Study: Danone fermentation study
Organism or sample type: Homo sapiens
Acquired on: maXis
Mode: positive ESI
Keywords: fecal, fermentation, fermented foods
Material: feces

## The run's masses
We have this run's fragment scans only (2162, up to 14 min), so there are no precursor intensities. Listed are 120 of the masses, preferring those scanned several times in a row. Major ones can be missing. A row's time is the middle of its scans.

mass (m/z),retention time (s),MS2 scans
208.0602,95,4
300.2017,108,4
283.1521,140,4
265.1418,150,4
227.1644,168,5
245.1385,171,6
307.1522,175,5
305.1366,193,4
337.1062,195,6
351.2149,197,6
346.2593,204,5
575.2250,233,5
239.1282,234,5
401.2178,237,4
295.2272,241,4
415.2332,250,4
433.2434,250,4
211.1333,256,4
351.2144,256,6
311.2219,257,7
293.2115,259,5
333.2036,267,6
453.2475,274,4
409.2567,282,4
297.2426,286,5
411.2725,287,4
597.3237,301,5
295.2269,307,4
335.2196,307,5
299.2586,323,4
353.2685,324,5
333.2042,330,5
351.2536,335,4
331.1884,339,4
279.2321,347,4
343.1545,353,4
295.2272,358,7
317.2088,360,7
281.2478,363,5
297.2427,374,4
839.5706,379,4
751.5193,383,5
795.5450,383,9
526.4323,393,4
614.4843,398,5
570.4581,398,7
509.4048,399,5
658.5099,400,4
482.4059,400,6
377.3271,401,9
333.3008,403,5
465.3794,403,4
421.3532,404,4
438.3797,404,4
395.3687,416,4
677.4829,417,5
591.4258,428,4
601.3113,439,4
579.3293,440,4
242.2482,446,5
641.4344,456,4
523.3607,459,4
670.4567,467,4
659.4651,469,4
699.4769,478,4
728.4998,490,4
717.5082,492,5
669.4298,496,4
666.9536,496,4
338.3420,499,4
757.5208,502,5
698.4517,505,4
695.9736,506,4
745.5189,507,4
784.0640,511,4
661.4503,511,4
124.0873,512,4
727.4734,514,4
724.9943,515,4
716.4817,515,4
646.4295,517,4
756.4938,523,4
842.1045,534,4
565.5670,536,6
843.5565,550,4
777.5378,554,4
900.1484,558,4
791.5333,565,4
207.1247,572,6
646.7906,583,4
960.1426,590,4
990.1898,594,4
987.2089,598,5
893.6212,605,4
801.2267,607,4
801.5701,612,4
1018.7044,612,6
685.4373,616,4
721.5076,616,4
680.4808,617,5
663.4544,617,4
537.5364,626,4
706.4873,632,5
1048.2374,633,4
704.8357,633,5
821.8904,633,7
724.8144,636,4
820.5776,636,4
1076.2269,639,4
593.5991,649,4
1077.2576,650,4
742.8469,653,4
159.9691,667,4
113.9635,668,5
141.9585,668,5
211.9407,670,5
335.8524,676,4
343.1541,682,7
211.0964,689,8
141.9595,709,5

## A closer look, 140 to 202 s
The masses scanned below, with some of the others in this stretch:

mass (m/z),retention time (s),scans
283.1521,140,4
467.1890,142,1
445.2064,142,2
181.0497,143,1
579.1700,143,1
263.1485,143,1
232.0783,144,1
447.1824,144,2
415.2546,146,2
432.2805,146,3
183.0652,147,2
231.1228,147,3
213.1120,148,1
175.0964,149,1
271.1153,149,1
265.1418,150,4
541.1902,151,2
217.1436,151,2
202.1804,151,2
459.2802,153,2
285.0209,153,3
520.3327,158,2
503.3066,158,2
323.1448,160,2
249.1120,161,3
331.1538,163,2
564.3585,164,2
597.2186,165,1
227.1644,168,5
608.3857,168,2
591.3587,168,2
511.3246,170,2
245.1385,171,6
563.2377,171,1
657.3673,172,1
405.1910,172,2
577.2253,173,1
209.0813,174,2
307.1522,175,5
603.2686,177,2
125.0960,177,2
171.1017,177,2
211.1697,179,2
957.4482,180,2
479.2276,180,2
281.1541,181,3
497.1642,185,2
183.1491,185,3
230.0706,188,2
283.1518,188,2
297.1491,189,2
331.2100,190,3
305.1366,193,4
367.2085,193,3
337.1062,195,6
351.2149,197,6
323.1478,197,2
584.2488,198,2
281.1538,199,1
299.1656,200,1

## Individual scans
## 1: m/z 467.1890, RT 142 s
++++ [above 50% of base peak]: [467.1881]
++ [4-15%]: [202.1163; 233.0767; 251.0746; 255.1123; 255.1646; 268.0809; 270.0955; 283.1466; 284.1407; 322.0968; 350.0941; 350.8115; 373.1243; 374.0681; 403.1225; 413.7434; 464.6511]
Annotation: The ion is C21H32NaO10+. Another ion of the same compound would help confirm this.

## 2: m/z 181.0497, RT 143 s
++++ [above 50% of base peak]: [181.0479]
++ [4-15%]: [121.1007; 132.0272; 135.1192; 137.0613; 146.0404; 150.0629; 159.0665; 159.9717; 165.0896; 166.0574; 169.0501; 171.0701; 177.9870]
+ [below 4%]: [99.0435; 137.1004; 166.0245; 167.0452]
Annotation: Tentative composition C9H9O4+. The call may need more than this one scan.

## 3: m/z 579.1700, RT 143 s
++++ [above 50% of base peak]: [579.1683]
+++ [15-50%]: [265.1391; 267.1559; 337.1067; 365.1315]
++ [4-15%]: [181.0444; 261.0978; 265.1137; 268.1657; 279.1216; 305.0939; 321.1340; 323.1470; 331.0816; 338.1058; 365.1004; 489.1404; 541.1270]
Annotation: Tentative composition C27H31O14+. This scan alone may not settle the call.

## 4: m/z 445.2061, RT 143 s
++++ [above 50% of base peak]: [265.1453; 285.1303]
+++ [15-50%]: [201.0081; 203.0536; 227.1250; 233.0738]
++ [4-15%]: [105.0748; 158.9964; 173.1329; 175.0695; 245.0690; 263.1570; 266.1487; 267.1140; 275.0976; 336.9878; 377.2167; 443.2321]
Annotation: The ion is C21H33O10+. This scan alone may not settle the call.

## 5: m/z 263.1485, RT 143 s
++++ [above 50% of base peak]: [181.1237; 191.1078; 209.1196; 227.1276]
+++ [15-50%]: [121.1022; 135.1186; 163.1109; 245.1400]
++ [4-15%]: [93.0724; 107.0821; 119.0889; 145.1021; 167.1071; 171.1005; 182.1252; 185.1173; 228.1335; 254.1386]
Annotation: The ion is C12H23O6+. This scan alone may not settle the call. (p = 0.94).
Peak formulas, by exact mass:
  245.1400: C12H21O5+ (loss of H2O)
  227.1276: C12H19O4+ (loss of 2 H2O)
  191.1078: C12H15O2+
  185.1173: C10H17O3+ (loss of C2H6O3)
  181.1237: C11H17O2+
  171.1005: C9H15O3+ (loss of C3H8O3)
  167.1071: C10H15O2+
  163.1109: C11H15O+
  145.1021: C11H13+
  121.1022: C9H13+

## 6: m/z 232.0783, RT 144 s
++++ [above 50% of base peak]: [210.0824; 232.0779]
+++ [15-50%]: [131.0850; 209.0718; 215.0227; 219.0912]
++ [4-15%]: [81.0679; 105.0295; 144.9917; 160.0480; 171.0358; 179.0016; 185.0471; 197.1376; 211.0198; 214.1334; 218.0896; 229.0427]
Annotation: Fragments with one fitting formula: 131.0850 C10H11+.

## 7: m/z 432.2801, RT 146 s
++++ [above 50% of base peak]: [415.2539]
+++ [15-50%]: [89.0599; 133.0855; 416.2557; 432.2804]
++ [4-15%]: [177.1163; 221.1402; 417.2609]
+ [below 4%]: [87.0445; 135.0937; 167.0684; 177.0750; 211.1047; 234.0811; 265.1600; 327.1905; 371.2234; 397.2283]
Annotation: Likely Nonaethylene glycol, OCCOCCOCCOCCOCCOCCOCCOCCOCCO (C18H38O10, [M+NH4]+). (p = 0.86). Class: Organooxygen compounds.
Structure candidates for C18H38O10 [M+NH4]+, most likely first:
  Nonaethylene glycol, OCCOCCOCCOCCOCCOCCOCCOCCOCCO 0.86
  none of these 0.14
Peak formulas, by exact mass:
  432.2804: C18H42NO10+ (precursor)
  415.2539: C18H39O10+ (loss of NH3)
  133.0855: C6H13O3+
  89.0599: C4H9O2+

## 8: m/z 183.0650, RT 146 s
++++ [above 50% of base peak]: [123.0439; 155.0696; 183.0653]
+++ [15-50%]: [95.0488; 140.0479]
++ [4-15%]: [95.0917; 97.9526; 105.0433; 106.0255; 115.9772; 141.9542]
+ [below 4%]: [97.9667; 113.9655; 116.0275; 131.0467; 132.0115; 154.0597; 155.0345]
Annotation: Likely Syringaldehyde, COc1cc(C=O)cc(OC)c1O or a close isomer (C9H10O4, [M+H]+). (p = 0.71). Class: Phenols.
Structure candidates for C9H10O4 [M+H]+, most likely first:
  Syringaldehyde, COc1cc(C=O)cc(OC)c1O 0.20
  COC1=C(OC)C2OC2(C=O)C=C1 0.03
  4-hydroxy-2,5-dimethoxybenzaldehyde, COc1cc(C=O)c(OC)cc1O 0.03
  none of these 0.74
Peak formulas, by exact mass:
  183.0653: C9H11O4+ (precursor)
  155.0696: C8H11O3+ (loss of CO)
  140.0479: C7H8O3+•
  123.0439: C7H7O2+ (loss of C2H4O2)
  95.0488: C6H7O+ (loss of C3H4O3)

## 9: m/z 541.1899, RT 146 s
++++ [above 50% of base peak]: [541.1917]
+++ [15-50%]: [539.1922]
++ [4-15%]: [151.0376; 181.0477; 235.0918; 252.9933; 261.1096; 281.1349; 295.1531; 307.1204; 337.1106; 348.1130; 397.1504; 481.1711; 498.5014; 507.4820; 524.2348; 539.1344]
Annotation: The ion is C23H34NaO13+. Another ion of the same compound would help confirm this.

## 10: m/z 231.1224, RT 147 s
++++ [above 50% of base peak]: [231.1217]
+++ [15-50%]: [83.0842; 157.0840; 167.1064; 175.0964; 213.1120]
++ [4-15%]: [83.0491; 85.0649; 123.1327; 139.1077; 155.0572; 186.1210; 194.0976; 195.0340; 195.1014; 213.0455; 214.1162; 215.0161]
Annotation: Tentative composition C11H19O5+.

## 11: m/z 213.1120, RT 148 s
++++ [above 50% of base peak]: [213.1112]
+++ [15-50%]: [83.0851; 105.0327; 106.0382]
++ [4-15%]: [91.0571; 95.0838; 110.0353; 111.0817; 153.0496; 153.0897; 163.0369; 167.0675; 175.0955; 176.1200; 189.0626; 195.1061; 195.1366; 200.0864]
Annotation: The ion is C11H17O4+.

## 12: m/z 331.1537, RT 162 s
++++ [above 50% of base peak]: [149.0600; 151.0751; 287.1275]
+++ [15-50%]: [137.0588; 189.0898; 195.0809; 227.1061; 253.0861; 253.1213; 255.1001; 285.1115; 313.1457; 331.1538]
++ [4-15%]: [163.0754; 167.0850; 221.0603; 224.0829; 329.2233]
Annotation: The ion is C19H23O5+. (p = 1.00).
Peak formulas, by exact mass:
  331.1538: C19H23O5+ (precursor)
  313.1457: C19H21O4+ (loss of H2O)
  287.1275: C17H19O4+ (loss of C2H4O)
  285.1115: C17H17O4+ (loss of C2H6O)
  255.1001: C16H15O3+ (loss of C3H8O2)
  253.1213: C17H17O2+ (loss of C2H6O3)
  253.0861: C16H13O3+
  227.1061: C15H15O2+
  224.0829: C15H12O2+•
  195.0809: C14H11O+
  189.0898: C12H13O2+
  167.0850: C13H11+
  163.0754: C10H11O2+
  151.0751: C9H11O2+
  149.0600: C9H9O2+
  137.0588: C8H9O2+

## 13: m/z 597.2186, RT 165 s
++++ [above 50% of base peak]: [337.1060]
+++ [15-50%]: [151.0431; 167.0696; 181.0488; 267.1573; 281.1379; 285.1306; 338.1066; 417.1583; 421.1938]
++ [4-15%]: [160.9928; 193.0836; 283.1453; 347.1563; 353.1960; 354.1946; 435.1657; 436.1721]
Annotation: Level 4: C32H31F3N2O6 | [M+H]+.
Peak formulas, by exact mass:
  417.1583: C26H20F3N2+
  181.0488: C9H9O4+
  167.0696: C9H11O3+

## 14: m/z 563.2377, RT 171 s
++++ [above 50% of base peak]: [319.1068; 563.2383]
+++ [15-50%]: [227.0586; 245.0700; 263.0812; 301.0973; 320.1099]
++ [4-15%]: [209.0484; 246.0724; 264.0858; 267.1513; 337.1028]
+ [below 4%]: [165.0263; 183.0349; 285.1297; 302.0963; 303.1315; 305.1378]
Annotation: Formula only (level 4): C32H32F2N2O5, [M+H]+.
Peak formulas, by exact mass:
  563.2383: C32H33F2N2O5+ (precursor)
  245.0700: C16H9N2O+

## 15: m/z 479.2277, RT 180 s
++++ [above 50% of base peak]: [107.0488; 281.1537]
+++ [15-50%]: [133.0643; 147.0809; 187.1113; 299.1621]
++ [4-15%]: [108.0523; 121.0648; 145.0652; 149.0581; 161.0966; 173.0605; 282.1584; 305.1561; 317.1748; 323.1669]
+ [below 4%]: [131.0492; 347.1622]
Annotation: [M+H]+ of C25H34O9; a weak lead is OCC1OC(OC(CCc2ccc(O)cc2)CC(O)CCc2ccc(O)cc2)C(O)C(O)C1O or something close to it. (p = 0.52). Class: Diarylheptanoids.
Structure candidates for C25H34O9 [M+H]+, most likely first:
  OCC1OC(OC(CCc2ccc(O)cc2)CC(O)CCc2ccc(O)cc2)C(O)C(O)C1O 0.32
  OCC1OC(OC(CCc2ccc(O)cc2)C(O)CCCc2ccc(O)cc2)C(O)C(O)C1O 0.04
  none of these 0.64
Peak formulas, by exact mass:
  317.1748: C19H25O4+
  299.1621: C19H23O3+
  281.1537: C19H21O2+
  187.1113: C13H15O+
  173.0605: C11H9O2+
  161.0966: C11H13O+
  147.0809: C10H11O+
  145.0652: C10H9O+
  133.0643: C9H9O+
  121.0648: C8H9O+
  107.0488: C7H7O+

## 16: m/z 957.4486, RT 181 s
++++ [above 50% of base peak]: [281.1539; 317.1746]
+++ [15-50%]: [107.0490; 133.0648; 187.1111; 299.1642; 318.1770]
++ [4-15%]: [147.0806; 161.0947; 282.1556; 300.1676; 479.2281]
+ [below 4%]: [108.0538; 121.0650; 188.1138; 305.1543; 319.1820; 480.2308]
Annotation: Elutes with scan 15, and the two masses fit one molecule, C25H34O9, as [M+H]+ there and [2M+H]+ here. That would make the ion C50H69O18+.
Peak formulas, by exact mass:
  479.2281: C25H35O9+
  317.1746: C19H25O4+
  299.1642: C19H23O3+
  281.1539: C19H21O2+
  187.1111: C13H15O+
  147.0806: C10H11O+
  133.0648: C9H9O+
  107.0490: C7H7O+

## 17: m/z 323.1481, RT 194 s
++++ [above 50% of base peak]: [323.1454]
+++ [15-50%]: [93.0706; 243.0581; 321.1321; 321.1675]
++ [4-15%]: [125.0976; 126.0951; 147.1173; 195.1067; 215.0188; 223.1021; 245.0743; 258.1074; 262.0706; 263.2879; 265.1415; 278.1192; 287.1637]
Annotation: Mass differences fit C6H8O6 to 147.1173. Fragments with one fitting formula: 147.1173 C11H15+, 93.0706 C7H9+.

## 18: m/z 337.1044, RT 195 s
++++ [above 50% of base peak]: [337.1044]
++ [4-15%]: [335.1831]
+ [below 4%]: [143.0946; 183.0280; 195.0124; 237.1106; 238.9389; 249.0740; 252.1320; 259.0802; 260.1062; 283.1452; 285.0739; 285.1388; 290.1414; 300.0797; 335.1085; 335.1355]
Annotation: Tentative composition C18H18NaO5+. This scan alone may not settle the call.

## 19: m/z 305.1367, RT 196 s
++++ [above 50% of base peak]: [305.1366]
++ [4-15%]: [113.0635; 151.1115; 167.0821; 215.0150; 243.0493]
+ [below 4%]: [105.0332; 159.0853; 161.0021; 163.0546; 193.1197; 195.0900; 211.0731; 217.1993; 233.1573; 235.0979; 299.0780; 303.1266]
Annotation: Tentative composition C15H22NaO5+. This scan alone may not settle the call.

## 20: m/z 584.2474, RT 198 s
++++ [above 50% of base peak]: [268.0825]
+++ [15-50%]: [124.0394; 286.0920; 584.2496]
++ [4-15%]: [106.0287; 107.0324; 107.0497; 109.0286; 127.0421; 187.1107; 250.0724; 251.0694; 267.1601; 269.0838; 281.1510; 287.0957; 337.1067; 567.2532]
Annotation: C31H38NO10+; most likely C31H37NO10 as [M+H]+. No structure assigned. (p = 0.92).
Structure candidates for C31H37NO10 [M+H]+, most likely first:
  O=C(OCC1OC(OC(CCc2ccc(O)cc2)CC(O)CCc2ccc(O)cc2)C(O)C(O)C1O)c1cccnc1 (in silico) 0.20
  none of these 0.80
Peak formulas, by exact mass:
  584.2496: C31H38NO10+ (precursor)
  337.1067: C20H17O5+
  286.0920: C12H16NO7+
  268.0825: C12H14NO6+
  267.1601: C15H23O4+
  251.0694: C16H11O3+
  250.0724: C12H12NO5+
  187.1107: C13H15O+
  124.0394: C6H6NO2+
  109.0286: C6H5O2+
  107.0497: C7H7O+
  106.0287: C6H4NO+

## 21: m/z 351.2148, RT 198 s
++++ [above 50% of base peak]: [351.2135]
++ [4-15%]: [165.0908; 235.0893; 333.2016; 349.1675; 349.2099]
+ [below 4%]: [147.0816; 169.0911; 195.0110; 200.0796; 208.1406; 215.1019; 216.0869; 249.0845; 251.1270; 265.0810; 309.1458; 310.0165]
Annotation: Tentative composition C20H31O5+. This scan alone may not settle the call.

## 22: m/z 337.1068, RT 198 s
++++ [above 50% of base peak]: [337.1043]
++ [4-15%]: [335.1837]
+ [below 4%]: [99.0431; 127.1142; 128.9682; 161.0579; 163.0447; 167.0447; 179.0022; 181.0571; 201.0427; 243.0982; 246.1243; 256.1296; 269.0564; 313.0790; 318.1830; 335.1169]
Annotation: Tentative composition C18H18NaO5+. This scan alone may not settle the call.

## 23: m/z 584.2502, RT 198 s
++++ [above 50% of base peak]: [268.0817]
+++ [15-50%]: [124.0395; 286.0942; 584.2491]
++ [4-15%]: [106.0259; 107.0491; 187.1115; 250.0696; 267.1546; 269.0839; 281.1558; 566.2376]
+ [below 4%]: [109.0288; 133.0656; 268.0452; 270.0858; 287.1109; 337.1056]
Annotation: C31H38NO10+; most likely C31H37NO10 as [M+H]+. No structure assigned. (p = 0.92).
Structure candidates for C31H37NO10 [M+H]+, most likely first:
  O=C(OCC1OC(OC(CCc2ccc(O)cc2)CC(O)CCc2ccc(O)cc2)C(O)C(O)C1O)c1cccnc1 (in silico) 0.20
  none of these 0.80
Peak formulas, by exact mass:
  584.2491: C31H38NO10+ (precursor)
  566.2376: C31H36NO9+ (loss of H2O)
  286.0942: C12H16NO7+
  268.0817: C12H14NO6+
  250.0696: C12H12NO5+
  187.1115: C13H15O+
  124.0395: C6H6NO2+
  107.0491: C7H7O+

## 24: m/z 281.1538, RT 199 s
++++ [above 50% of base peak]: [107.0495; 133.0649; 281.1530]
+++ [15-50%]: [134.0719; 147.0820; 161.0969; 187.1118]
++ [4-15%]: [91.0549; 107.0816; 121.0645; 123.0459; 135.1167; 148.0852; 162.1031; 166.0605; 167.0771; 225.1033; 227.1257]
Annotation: The ion is C19H21O2+. (p = 0.98).
Peak formulas, by exact mass:
  281.1530: C19H21O2+ (precursor)
  187.1118: C13H15O+ (loss of C6H6O)
  162.1031: C11H14O+•
  161.0969: C11H13O+
  135.1167: C10H15+
  134.0719: C9H10O+•
  133.0649: C9H9O+
  121.0645: C8H9O+
  107.0495: C7H7O+
  91.0549: C7H7+

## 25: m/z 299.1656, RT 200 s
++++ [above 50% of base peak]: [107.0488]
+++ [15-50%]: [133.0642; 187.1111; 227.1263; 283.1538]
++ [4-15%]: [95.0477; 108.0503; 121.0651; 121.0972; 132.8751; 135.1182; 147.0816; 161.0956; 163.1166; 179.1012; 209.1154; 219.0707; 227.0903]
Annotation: The ion is C19H23O3+. (p = 0.95).
Peak formulas, by exact mass:
  187.1111: C13H15O+
  161.0956: C11H13O+
  147.0816: C10H11O+
  133.0642: C9H9O+
  121.0651: C8H9O+
  107.0488: C7H7O+

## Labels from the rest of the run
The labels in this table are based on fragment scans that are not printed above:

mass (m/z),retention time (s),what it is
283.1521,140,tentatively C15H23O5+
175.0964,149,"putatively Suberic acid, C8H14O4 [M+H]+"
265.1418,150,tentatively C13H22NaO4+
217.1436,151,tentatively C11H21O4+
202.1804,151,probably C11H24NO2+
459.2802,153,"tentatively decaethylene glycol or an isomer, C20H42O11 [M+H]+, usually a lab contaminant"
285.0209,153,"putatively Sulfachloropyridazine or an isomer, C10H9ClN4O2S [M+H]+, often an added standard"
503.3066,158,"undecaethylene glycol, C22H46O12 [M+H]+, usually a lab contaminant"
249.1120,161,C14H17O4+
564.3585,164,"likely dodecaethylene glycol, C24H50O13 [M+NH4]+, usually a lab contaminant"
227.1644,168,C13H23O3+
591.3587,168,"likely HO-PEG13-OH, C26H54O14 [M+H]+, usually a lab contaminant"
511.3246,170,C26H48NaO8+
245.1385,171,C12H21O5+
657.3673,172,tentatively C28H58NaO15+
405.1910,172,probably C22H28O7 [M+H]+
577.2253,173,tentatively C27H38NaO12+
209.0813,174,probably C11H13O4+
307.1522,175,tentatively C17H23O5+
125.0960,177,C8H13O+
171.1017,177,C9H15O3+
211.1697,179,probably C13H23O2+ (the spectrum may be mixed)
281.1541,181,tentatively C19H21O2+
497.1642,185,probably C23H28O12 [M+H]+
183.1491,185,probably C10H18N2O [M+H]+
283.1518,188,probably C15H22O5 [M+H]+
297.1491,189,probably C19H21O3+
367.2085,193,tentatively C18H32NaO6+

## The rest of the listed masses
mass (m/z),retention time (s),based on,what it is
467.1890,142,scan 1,probably C21H32NaO10+
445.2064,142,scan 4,probably C21H33O10+
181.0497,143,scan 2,tentatively C9H9O4+
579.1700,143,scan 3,tentatively C27H31O14+
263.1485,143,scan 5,probably C12H23O6+
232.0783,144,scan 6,unknown
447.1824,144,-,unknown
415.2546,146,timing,"probably [M+H]+ of the molecule that gives 432.2805 (likely Nonaethylene glycol), usually a lab contaminant"
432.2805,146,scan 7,"likely Nonaethylene glycol, C18H38O10 [M+NH4]+, usually a lab contaminant"
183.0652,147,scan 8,"likely Syringaldehyde or an isomer, C9H10O4 [M+H]+"
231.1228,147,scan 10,tentatively C11H19O5+
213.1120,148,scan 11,probably C11H17O4+
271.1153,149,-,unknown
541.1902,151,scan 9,probably C23H34NaO13+
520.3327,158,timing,"probably [M+NH4]+ of the molecule that gives 503.3066 (undecaethylene glycol), usually a lab contaminant"
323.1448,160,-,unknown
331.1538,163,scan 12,C19H23O5+
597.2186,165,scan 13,probably C32H31F3N2O6 [M+H]+
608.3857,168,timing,"probably [M+NH4]+ of the molecule that gives 591.3587 (likely HO-PEG13-OH), usually a lab contaminant"
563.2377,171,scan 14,probably C32H32F2N2O5 [M+H]+
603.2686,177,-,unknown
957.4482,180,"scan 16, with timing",probably [2M+H]+ of the molecule that gives 479.2276 (C25H34O9)
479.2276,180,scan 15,"tentatively OCC1OC(OC(CCc2ccc(O)cc2)CC(O)CCc2ccc(O)cc2)C(O)C(O)C1O or an isomer, C25H34O9 [M+H]+"
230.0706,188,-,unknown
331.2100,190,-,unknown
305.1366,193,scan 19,tentatively C15H22NaO5+
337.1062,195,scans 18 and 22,tentatively C18H18NaO5+
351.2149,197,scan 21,tentatively C20H31O5+
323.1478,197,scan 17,unknown
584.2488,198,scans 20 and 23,probably C31H37NO10 [M+H]+
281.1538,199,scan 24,C19H21O2+
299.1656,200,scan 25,C19H23O3+

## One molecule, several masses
- At 146 s, 2 masses probably come from one molecule, likely Nonaethylene glycol (C18H38O10), usually a lab contaminant: 432.2805 [M+NH4]+ and 415.2546 [M+H]+.
- At 158 s, 2 masses probably come from one molecule, undecaethylene glycol (C22H46O12), usually a lab contaminant: 503.3066 [M+H]+ and 520.3327 [M+NH4]+.
- At 168 s, 2 masses probably come from one molecule, likely HO-PEG13-OH (C26H54O14), usually a lab contaminant: 591.3587 [M+H]+ and 608.3857 [M+NH4]+.
- At 180 s, 2 masses probably come from one molecule, tentatively OCC1OC(OC(CCc2ccc(O)cc2)CC(O)CCc2ccc(O)cc2)C(O)C(O)C1O or an isomer (C25H34O9): 479.2276 [M+H]+ and 957.4482 [2M+H]+.